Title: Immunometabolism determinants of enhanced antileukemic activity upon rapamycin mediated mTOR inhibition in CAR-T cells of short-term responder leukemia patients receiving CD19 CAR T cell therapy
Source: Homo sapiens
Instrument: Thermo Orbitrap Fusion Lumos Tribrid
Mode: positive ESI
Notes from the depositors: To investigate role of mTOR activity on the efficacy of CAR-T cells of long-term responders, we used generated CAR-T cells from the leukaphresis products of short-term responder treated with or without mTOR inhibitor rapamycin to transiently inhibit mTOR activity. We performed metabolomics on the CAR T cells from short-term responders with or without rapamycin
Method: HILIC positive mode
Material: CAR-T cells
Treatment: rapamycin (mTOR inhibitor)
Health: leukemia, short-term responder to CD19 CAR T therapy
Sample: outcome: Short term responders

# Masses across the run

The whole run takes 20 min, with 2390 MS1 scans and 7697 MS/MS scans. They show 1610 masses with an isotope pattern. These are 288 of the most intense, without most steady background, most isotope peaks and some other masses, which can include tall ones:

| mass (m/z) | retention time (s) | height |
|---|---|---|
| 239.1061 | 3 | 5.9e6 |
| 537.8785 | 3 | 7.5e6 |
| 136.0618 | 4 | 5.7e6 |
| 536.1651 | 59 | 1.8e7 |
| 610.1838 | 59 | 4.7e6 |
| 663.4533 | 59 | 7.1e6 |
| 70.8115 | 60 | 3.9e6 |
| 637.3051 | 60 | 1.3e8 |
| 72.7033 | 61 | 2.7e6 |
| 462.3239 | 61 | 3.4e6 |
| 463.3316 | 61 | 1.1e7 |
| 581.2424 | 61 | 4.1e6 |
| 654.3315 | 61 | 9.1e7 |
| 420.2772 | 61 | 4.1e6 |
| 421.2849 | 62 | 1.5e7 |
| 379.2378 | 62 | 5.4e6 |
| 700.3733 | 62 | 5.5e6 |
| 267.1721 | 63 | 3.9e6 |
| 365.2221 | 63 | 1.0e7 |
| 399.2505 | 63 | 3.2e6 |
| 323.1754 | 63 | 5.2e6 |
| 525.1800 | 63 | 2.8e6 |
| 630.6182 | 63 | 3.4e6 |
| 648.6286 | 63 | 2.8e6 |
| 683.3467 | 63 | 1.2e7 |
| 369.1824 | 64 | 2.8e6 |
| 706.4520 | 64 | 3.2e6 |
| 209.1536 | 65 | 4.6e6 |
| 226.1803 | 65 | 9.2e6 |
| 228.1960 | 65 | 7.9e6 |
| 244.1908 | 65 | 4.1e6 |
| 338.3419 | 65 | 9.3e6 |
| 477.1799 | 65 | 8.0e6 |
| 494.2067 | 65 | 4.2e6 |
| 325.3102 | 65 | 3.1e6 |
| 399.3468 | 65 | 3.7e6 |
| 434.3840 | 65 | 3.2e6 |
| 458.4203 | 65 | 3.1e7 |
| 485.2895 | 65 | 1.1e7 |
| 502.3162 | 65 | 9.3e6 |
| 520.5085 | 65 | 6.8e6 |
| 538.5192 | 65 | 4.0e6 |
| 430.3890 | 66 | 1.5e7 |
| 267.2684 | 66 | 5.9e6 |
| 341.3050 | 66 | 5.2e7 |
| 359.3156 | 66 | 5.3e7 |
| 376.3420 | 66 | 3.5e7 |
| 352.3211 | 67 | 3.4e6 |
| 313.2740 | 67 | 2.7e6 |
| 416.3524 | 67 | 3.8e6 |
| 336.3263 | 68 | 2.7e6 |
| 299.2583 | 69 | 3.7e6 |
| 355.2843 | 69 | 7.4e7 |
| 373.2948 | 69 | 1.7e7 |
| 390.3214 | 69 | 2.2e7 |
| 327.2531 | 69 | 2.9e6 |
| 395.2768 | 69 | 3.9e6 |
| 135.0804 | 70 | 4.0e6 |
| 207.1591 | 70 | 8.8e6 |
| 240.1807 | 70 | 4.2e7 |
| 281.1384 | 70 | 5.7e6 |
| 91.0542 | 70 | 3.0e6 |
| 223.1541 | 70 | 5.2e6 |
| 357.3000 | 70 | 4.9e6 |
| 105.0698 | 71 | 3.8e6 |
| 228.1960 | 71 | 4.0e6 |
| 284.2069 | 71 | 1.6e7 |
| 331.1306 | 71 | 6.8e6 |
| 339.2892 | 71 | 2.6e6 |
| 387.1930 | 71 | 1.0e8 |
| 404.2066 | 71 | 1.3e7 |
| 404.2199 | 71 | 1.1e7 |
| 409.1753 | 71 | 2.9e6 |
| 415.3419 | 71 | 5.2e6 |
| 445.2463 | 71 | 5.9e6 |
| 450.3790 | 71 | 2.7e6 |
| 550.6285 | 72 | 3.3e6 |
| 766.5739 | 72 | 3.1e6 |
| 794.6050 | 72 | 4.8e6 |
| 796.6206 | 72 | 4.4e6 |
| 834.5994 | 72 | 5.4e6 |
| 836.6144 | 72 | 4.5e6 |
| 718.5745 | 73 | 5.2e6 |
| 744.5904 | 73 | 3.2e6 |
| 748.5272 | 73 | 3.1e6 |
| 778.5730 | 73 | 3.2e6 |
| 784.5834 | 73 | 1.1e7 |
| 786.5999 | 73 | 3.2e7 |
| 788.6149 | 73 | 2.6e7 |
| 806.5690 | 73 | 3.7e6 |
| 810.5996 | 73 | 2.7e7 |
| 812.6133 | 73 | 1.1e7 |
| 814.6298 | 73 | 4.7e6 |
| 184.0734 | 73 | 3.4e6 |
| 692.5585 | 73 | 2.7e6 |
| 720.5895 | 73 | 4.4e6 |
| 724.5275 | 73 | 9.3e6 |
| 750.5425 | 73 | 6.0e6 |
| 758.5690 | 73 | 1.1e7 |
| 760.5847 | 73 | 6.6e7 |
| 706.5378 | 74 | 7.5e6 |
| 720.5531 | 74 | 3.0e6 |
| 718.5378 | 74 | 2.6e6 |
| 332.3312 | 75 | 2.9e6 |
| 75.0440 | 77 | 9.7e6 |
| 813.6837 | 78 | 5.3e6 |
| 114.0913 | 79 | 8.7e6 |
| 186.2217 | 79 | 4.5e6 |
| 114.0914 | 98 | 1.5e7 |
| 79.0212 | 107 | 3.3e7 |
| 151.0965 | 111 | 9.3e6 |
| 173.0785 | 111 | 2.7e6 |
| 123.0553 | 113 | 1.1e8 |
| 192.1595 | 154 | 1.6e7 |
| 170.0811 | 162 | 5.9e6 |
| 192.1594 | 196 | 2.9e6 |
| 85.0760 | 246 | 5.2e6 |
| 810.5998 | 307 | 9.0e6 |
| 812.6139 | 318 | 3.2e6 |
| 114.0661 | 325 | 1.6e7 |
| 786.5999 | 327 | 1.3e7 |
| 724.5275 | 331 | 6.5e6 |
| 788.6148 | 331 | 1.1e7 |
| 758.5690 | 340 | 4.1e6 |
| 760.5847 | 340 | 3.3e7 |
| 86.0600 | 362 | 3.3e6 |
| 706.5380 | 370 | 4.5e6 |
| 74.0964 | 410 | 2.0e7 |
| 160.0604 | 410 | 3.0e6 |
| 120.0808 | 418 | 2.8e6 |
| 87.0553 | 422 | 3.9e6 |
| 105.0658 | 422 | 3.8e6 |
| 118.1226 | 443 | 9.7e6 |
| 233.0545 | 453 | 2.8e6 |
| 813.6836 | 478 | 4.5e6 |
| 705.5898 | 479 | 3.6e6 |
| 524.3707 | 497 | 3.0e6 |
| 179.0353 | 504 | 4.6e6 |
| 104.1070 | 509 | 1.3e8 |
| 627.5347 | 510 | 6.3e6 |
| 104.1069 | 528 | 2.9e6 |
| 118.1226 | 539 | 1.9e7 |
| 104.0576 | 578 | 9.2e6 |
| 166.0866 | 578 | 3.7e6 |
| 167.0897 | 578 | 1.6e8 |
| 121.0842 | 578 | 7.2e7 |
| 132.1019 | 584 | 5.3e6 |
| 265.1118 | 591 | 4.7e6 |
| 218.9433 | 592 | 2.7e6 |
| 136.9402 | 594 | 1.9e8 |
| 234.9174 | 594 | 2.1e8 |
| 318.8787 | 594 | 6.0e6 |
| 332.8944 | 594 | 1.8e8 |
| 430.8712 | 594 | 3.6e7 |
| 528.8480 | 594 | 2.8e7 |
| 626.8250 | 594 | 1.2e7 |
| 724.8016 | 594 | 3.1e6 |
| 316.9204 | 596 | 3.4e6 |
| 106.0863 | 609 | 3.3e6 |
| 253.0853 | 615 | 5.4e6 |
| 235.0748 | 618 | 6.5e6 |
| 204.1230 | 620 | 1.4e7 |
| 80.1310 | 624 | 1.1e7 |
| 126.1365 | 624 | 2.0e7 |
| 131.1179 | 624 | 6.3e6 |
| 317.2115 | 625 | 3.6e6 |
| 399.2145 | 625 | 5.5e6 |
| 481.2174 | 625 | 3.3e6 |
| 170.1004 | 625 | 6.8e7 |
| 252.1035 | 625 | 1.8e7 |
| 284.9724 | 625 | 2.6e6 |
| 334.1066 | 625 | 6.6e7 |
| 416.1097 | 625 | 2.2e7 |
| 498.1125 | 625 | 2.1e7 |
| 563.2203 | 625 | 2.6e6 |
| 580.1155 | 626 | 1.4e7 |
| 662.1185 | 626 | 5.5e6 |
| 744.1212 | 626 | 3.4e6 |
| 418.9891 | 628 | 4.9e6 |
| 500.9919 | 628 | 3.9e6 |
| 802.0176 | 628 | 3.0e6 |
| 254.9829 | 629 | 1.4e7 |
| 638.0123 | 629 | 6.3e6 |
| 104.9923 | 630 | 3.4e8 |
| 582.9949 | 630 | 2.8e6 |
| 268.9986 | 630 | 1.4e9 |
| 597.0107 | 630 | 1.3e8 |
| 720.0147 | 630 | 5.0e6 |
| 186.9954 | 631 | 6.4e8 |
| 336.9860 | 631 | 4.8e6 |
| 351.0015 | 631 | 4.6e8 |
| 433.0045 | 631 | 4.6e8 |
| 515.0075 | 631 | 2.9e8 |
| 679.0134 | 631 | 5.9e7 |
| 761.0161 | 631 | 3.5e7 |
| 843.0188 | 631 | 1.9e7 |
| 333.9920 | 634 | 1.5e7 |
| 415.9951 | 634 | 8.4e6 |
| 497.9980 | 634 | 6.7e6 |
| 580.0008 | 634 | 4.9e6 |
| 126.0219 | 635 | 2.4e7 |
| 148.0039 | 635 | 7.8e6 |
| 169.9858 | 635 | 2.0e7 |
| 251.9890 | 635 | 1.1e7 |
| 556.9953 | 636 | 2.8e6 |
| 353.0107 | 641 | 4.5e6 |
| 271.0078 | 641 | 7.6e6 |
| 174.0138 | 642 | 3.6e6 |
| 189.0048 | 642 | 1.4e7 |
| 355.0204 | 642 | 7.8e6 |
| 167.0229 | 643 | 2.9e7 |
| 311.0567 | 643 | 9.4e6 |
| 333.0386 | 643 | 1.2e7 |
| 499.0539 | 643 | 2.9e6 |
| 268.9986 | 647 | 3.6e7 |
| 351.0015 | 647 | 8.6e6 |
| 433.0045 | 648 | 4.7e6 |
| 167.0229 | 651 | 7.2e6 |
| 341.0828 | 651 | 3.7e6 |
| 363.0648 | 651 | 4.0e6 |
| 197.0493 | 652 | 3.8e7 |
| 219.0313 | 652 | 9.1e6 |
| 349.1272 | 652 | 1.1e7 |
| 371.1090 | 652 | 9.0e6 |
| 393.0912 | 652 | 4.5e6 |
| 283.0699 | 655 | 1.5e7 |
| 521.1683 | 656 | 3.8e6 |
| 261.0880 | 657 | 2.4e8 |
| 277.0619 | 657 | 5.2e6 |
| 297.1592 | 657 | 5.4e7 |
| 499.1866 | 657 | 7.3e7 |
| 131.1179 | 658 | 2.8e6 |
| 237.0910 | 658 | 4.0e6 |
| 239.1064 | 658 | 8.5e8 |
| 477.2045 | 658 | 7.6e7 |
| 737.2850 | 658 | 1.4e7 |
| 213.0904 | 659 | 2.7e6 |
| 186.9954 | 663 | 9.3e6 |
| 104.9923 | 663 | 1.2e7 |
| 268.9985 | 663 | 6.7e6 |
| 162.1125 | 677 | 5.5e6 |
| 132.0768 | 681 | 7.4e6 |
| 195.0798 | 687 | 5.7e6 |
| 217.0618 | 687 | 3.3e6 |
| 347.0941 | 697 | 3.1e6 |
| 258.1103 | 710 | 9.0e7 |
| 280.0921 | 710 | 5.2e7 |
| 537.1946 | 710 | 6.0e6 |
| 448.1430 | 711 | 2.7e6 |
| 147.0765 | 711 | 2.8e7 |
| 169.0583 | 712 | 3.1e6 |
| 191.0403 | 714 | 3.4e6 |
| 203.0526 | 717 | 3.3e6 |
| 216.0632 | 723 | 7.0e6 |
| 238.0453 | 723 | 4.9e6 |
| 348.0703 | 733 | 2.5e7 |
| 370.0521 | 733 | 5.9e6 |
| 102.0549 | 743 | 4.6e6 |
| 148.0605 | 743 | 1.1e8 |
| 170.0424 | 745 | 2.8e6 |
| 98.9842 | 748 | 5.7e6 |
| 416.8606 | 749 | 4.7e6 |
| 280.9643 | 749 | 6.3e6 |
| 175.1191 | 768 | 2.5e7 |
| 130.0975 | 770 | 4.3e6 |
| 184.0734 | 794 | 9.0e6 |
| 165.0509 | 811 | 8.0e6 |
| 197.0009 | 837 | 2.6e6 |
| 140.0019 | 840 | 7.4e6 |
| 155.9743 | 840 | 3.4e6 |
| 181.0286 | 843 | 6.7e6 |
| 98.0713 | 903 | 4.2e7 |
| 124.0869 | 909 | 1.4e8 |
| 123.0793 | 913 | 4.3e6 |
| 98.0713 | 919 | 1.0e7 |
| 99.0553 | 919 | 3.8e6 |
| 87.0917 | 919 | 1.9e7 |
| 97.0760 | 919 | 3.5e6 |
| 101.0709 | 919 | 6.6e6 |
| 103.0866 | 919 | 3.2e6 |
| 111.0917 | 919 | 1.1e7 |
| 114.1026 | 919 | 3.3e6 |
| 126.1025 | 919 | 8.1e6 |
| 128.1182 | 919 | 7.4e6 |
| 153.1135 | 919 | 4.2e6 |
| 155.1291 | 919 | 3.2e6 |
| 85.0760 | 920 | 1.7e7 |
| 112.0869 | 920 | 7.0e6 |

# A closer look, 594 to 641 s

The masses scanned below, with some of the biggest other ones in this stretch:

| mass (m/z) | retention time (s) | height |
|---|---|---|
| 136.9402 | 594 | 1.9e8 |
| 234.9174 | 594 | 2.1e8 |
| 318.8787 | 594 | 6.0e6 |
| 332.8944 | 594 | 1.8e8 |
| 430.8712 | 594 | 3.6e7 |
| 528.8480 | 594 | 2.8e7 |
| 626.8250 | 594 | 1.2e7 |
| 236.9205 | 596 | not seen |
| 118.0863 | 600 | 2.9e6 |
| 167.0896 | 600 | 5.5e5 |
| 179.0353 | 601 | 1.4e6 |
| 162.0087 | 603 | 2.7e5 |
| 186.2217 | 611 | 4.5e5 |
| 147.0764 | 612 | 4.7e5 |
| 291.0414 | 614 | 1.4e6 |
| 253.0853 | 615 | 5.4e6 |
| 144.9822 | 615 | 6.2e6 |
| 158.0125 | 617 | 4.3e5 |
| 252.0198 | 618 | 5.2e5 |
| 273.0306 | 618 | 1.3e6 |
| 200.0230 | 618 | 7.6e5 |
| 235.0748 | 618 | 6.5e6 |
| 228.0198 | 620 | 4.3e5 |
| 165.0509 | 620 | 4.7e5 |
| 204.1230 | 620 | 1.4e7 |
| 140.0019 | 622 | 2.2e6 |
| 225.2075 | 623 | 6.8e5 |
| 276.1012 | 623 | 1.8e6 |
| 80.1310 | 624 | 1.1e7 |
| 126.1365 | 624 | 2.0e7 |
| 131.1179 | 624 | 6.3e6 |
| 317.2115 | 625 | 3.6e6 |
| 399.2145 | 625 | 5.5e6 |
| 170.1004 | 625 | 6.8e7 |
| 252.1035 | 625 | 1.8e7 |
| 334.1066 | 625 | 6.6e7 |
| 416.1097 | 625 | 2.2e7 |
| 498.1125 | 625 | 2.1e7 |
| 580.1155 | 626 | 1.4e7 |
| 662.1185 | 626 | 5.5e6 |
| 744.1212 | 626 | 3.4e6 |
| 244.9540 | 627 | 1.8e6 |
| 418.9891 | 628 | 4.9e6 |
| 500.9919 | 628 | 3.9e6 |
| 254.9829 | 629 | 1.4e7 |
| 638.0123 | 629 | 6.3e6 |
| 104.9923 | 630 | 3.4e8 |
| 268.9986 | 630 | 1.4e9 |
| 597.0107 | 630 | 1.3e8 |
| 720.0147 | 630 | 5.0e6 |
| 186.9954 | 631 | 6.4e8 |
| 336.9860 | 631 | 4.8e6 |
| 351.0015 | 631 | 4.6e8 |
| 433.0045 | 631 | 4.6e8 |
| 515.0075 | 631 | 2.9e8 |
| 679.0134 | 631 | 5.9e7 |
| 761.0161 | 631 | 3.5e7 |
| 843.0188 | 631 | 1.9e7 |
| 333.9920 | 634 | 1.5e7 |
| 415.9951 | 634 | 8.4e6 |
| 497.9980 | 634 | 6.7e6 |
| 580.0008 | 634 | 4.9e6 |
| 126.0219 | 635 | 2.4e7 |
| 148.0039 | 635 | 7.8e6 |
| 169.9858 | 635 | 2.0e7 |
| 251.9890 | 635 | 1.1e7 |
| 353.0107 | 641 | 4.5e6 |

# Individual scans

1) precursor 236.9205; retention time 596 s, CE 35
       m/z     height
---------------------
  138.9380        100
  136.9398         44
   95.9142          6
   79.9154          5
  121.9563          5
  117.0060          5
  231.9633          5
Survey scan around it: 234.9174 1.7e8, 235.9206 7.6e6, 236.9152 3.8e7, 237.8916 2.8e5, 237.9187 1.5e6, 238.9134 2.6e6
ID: Likely inorganic or metal-containing ion. (p = 0.65)

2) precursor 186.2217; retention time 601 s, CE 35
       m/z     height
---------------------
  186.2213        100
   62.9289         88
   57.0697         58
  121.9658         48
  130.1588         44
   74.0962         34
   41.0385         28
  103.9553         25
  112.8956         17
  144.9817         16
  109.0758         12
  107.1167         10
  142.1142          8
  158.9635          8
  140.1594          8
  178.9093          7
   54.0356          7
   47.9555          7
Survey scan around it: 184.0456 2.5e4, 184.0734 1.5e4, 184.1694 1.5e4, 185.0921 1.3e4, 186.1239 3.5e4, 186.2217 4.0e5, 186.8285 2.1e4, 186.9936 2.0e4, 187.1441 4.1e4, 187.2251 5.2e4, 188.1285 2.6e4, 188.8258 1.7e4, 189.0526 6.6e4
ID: Ion formula probably C12H28N+. This spectrum alone may not be enough to confirm it.

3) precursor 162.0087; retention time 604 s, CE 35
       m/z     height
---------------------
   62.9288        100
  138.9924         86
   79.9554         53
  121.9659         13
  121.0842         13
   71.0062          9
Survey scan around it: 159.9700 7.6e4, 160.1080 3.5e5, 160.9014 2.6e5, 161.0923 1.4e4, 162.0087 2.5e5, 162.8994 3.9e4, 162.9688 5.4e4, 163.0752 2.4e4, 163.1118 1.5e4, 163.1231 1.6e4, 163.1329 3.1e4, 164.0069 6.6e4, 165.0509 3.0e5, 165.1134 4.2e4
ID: Likely inorganic or metal-containing ion. (p = 0.80)

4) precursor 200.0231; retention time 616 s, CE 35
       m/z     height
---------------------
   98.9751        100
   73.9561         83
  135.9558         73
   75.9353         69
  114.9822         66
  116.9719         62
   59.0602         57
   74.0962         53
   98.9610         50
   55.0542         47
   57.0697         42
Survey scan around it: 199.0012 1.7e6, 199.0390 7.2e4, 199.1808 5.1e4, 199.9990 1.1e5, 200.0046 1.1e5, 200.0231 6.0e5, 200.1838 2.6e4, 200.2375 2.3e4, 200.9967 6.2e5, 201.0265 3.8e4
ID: Likely inorganic or metal-containing ion. (p = 0.80)

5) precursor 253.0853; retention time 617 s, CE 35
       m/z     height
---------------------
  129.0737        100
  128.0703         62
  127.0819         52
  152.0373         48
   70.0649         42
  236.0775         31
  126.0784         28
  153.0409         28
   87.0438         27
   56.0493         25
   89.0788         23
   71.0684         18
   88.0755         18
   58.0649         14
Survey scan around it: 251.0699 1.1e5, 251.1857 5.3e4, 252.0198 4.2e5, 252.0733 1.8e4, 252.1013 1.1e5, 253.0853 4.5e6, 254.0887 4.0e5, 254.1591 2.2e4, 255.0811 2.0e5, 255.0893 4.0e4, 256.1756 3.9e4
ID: Likely formula C8H16N2O5S ([M+H]+, ion C8H17N2O5S+). A better scan would help confirm this. (p = 0.93).
Ranked candidates for C8H16N2O5S [M+H]+: O=C1CN(CCO)CCN1CCS(=O)(=O)O (in silico): 0.08; O=C1CN(CCS(=O)(=O)O)CCN1CCO (in silico): 0.04; none of these: 0.88
Fragment ions: m/z 153.0409 C7H7NO3+•; m/z 152.0373 C4H10NO3S+; m/z 129.0737 C7H13S+; m/z 128.0703 C6H10NO2+; m/z 88.0755 C4H10NO+; m/z 87.0438 C4H7O2+; m/z 70.0649 C4H8N+; m/z 58.0649 C3H8N+; m/z 56.0493 C3H6N+

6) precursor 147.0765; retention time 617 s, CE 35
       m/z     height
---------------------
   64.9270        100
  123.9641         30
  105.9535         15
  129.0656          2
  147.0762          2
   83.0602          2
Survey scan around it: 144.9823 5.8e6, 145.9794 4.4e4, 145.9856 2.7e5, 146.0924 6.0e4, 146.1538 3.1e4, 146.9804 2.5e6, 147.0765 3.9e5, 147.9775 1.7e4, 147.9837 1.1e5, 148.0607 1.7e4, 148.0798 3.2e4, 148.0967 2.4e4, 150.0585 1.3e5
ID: Composition C5H11N2O3+; not identified further. Some main peaks are unassigned, so the spectrum may be mixed. The spectrum may be mixed.

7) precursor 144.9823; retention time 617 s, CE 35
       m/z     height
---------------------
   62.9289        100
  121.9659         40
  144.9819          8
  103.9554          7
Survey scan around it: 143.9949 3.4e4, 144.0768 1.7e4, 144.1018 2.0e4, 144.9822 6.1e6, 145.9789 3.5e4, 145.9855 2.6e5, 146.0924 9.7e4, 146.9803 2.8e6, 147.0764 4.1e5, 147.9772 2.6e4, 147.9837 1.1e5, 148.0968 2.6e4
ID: Likely inorganic or metal-containing ion. (p = 0.80)

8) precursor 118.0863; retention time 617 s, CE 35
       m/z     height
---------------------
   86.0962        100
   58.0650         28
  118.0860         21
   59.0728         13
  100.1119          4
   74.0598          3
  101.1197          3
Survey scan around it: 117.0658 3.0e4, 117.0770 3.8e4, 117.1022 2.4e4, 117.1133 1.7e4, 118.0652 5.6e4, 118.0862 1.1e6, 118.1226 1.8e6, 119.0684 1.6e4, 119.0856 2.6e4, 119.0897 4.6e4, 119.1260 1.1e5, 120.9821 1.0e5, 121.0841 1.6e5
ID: Composition C5H12NO2+; not identified further. The spectrum may be mixed.

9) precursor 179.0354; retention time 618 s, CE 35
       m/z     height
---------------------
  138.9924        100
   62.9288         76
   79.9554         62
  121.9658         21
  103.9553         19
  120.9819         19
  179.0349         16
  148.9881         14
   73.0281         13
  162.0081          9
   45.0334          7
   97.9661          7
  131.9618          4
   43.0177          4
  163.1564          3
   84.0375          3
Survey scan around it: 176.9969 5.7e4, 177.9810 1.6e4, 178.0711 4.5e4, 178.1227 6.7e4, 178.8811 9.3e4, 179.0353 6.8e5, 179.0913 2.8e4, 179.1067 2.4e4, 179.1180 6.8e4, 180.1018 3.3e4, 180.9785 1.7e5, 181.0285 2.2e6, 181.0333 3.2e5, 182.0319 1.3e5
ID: Small ions: 73.0281 C3H5O2+, 45.0334 C2H5O+.

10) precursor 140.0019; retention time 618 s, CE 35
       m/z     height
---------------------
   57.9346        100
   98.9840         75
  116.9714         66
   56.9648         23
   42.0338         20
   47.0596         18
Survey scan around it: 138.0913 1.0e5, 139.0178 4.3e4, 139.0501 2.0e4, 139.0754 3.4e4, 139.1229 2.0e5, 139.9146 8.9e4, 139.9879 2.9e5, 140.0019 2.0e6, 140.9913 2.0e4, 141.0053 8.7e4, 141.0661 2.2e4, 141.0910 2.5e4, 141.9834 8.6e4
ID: Likely inorganic or metal-containing ion. (p = 0.80)

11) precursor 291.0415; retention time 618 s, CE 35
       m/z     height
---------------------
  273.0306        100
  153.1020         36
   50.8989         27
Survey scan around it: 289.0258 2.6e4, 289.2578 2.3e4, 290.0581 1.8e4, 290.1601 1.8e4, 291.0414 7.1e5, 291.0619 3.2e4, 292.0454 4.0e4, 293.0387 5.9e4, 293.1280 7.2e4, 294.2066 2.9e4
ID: Comes out with scan 5, and together they fit one molecule, C8H16N2O5S, as [M+H]+ there and [M+K]+ here. So this ion is probably C8H16KN2O5S+.
Fragment ions: m/z 273.0306 C8H14KN2O4S+ (loss of H2O); m/z 153.1020 C8H13N2O+

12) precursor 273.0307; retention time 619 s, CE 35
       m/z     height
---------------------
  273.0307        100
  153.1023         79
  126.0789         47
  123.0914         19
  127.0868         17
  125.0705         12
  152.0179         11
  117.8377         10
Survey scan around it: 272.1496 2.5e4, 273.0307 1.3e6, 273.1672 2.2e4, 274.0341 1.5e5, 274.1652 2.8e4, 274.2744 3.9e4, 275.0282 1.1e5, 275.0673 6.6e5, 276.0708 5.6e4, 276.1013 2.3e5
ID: Not annotated.

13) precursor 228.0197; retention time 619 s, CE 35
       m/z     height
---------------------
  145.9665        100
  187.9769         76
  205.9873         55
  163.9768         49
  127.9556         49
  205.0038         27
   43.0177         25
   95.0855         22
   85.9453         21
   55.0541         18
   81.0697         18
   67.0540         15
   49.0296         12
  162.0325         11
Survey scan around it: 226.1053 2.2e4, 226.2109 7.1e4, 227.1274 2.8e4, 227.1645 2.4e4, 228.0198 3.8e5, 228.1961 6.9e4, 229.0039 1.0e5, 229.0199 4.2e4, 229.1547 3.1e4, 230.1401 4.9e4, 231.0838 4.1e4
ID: Unassigned.

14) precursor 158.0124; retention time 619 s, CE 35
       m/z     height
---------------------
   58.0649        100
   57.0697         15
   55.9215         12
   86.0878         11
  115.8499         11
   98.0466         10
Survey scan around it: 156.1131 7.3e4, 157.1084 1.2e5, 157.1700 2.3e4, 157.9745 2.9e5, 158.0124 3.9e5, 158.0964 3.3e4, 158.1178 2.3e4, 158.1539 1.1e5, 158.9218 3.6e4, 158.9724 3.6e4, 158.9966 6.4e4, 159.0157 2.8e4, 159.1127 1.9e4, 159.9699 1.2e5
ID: Not annotated. The spectrum may be mixed.

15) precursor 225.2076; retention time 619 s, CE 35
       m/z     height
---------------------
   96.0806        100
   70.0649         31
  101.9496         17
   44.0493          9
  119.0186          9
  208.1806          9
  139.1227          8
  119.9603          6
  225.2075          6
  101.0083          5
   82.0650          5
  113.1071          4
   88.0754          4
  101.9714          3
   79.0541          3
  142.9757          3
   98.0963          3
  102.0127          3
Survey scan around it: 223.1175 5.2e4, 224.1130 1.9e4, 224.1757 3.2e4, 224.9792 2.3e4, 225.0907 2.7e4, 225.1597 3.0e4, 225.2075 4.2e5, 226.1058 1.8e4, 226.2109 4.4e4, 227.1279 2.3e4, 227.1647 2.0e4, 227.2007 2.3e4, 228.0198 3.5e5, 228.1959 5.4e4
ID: Likely formula C12H24N4 ([M+H]+, ion C12H25N4+). (p = 0.89).
Ranked candidates for C12H24N4 [M+H]+: CC1CC2NC(C)NC3NC(C)CC(N1)C23: 0.18; 5,12-dimethyl-1,4,8,11-tetrazacyclotetradeca-4,11-diene, CC1=NCCNCCC(C)=NCCNCC1: 0.08; CC1CC2NC(C)CC3NC(C)CC(N1)N32: 0.07; none of these: 0.67
Fragment ions: m/z 225.2075 C12H25N4+ (precursor); m/z 208.1806 C12H22N3+ (loss of NH3); m/z 139.1227 C8H15N2+ (loss of C4H10N2); m/z 96.0806 C6H10N+; m/z 82.0650 C5H8N+; m/z 70.0649 C4H8N+; m/z 44.0493 C2H6N+

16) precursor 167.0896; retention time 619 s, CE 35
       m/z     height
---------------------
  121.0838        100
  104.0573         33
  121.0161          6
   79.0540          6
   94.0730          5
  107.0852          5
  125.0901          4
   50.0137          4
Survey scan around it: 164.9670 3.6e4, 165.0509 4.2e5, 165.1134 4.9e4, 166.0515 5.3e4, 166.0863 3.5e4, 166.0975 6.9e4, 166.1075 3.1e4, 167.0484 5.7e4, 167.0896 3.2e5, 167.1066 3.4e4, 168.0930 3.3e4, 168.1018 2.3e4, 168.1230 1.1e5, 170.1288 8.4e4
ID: Losses from the precursor: CH2O2 to 121.0838. Small ions: 107.0852 C8H11+, 79.0540 C6H7+.

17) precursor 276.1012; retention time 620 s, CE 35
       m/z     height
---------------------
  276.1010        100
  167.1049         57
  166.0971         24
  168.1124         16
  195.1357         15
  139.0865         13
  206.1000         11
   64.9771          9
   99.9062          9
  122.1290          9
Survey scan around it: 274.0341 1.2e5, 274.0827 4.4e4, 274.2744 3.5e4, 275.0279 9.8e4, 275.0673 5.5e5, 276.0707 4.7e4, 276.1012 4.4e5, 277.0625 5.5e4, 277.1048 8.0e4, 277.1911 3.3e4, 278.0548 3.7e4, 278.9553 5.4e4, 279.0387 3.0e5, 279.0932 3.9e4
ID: Tentative formulas, best first: C10H18N3O4S+ 0.89. Top candidate: [M+H]+ of C10H17N3O4S. Assuming C10H18N3O4S+: fragments: 168.1124 C8H14N3O+, 166.0971 C8H12N3O+, 139.0865 C7H11N2O+.

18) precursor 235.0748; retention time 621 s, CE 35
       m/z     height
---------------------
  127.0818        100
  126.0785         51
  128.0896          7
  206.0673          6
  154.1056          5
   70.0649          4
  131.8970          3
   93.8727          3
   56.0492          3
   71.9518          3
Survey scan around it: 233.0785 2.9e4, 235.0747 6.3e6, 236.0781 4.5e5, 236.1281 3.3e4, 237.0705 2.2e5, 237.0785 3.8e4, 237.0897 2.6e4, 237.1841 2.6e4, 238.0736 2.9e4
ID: Composition C8H15N2O4S+; not identified further. Another ion of the same compound would help confirm this. Some main peaks are unassigned, so the spectrum may be mixed.

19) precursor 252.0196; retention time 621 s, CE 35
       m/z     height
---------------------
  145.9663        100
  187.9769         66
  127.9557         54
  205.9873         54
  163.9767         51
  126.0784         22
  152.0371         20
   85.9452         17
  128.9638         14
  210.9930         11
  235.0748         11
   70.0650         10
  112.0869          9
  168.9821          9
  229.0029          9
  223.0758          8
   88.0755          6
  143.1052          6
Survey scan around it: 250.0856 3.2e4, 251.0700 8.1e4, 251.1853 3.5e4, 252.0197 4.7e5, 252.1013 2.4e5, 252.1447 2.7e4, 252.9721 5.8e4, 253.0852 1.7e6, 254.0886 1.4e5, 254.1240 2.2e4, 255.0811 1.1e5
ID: Likely iron adduct ion: FeC9H12N2O3+. (p = 0.64)

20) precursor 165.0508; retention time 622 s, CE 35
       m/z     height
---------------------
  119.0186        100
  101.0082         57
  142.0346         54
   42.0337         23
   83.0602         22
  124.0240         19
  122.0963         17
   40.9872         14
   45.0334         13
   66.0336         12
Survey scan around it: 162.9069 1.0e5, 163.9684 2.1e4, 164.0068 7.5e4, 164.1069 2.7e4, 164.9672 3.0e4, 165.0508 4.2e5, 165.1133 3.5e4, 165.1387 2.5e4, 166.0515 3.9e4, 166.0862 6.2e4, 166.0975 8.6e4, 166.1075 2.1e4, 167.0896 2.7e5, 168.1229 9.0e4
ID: Likely magnesium adduct ion: MgC6H9N2O2+. (p = 0.65)

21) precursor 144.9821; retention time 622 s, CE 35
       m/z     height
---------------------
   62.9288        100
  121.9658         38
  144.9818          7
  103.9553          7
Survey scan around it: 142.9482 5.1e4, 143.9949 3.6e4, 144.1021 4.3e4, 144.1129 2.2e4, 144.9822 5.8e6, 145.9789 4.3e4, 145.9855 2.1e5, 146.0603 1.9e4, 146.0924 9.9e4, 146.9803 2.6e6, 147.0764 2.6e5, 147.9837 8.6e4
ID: Likely inorganic or metal-containing ion. (p = 0.80)

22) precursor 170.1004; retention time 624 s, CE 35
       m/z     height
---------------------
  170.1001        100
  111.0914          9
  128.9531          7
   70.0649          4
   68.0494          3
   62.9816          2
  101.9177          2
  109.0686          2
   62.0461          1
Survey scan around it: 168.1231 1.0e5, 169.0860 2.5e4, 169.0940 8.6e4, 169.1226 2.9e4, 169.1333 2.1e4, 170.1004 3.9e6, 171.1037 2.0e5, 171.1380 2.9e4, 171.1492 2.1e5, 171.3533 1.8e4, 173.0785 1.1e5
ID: Small ions: 70.0649 C4H8N+, 68.0494 C4H6N+. Often a marker: 70.0649 (proline immonium); isomers are possible.

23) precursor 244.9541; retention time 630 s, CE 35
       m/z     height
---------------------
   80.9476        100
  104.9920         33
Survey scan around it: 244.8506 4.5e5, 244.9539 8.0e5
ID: Likely salt cluster ion: C4H6O4ClNa4+. (p = 0.97)

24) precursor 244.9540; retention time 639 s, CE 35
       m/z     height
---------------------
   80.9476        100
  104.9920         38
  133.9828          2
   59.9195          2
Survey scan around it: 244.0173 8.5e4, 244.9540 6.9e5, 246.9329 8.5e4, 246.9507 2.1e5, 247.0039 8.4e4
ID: Likely inorganic or metal-containing ion. (p = 0.65)

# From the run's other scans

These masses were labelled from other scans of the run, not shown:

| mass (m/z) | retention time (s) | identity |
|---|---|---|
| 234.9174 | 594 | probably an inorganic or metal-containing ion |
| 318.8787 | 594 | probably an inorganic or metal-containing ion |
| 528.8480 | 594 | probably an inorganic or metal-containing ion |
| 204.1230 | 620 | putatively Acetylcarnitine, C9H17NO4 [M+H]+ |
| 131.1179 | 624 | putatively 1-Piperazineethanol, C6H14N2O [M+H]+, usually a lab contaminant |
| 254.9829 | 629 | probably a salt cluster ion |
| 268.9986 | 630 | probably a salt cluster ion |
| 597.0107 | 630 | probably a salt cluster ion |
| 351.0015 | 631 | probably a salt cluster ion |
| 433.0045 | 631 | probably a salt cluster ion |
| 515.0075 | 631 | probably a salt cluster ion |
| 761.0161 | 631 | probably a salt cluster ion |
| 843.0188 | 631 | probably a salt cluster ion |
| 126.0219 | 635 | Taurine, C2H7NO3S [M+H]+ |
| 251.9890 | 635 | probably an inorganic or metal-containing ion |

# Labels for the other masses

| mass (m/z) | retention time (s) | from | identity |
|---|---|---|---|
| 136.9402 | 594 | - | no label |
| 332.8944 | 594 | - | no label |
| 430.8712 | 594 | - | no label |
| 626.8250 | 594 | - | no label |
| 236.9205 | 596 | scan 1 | probably an inorganic or metal-containing ion (not in the survey scan, so doubtful) |
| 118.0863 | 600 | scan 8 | probably C5H12NO2+ (the spectrum may be mixed) |
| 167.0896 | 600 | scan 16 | no label |
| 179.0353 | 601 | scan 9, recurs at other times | no label (perhaps background, or a peak's tail) |
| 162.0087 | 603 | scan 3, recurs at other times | probably an inorganic or metal-containing ion (perhaps background, or a peak's tail) |
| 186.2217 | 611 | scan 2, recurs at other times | tentatively C12H28N+ (perhaps background, or a peak's tail) |
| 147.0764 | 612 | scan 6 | probably C5H11N2O3+ (the spectrum may be mixed) |
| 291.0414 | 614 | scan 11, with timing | probably [M+K]+ of the molecule that gives 253.0853 (C8H16N2O5S) |
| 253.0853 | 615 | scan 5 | probably C8H16N2O5S [M+H]+ |
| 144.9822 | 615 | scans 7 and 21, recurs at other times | probably an inorganic or metal-containing ion (perhaps background, or a peak's tail) |
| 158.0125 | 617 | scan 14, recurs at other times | no label (perhaps background, or a peak's tail) |
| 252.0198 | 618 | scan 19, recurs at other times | probably an iron adduct ion (perhaps background, or a peak's tail) |
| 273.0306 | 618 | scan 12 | no label |
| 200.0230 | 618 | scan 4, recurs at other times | probably an inorganic or metal-containing ion (perhaps background, or a peak's tail) |
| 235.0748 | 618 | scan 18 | probably C8H15N2O4S+ (the spectrum may be mixed) |
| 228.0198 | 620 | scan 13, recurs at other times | no label (perhaps background, or a peak's tail) |
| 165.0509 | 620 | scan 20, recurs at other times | probably a magnesium adduct ion (perhaps background, or a peak's tail) |
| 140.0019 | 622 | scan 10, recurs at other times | probably an inorganic or metal-containing ion (perhaps background, or a peak's tail) |
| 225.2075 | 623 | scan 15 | probably C12H24N4 [M+H]+ |
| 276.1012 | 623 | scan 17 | no label |
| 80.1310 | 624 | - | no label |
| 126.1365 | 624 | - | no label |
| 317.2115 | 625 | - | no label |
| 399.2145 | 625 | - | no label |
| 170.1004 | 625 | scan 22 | no label |
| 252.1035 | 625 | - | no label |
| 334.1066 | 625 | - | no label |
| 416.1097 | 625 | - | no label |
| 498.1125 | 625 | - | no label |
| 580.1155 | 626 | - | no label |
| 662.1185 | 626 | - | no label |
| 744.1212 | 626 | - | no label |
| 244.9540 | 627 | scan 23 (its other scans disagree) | probably a salt cluster ion |
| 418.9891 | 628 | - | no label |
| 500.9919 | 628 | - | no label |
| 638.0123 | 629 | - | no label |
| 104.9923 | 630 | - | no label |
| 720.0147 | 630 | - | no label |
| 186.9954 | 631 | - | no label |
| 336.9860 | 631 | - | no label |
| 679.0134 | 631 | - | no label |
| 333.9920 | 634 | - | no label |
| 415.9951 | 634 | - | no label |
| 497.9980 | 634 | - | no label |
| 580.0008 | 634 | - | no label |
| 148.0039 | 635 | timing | probably [M+Na]+ of the molecule that gives 126.0219 (Taurine) |
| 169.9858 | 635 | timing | probably [M+2Na-H]+ of the molecule that gives 126.0219 (Taurine) |
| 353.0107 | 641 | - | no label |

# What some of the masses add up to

- At 615 s, 2 masses probably come from one molecule, C8H16N2O5S: 253.0853 [M+H]+ and 291.0414 [M+K]+.
- At 635 s, 3 masses probably come from one molecule, Taurine (C2H7NO3S): 126.0219 [M+H]+, 148.0039 [M+Na]+ and 169.9858 [M+2Na-H]+.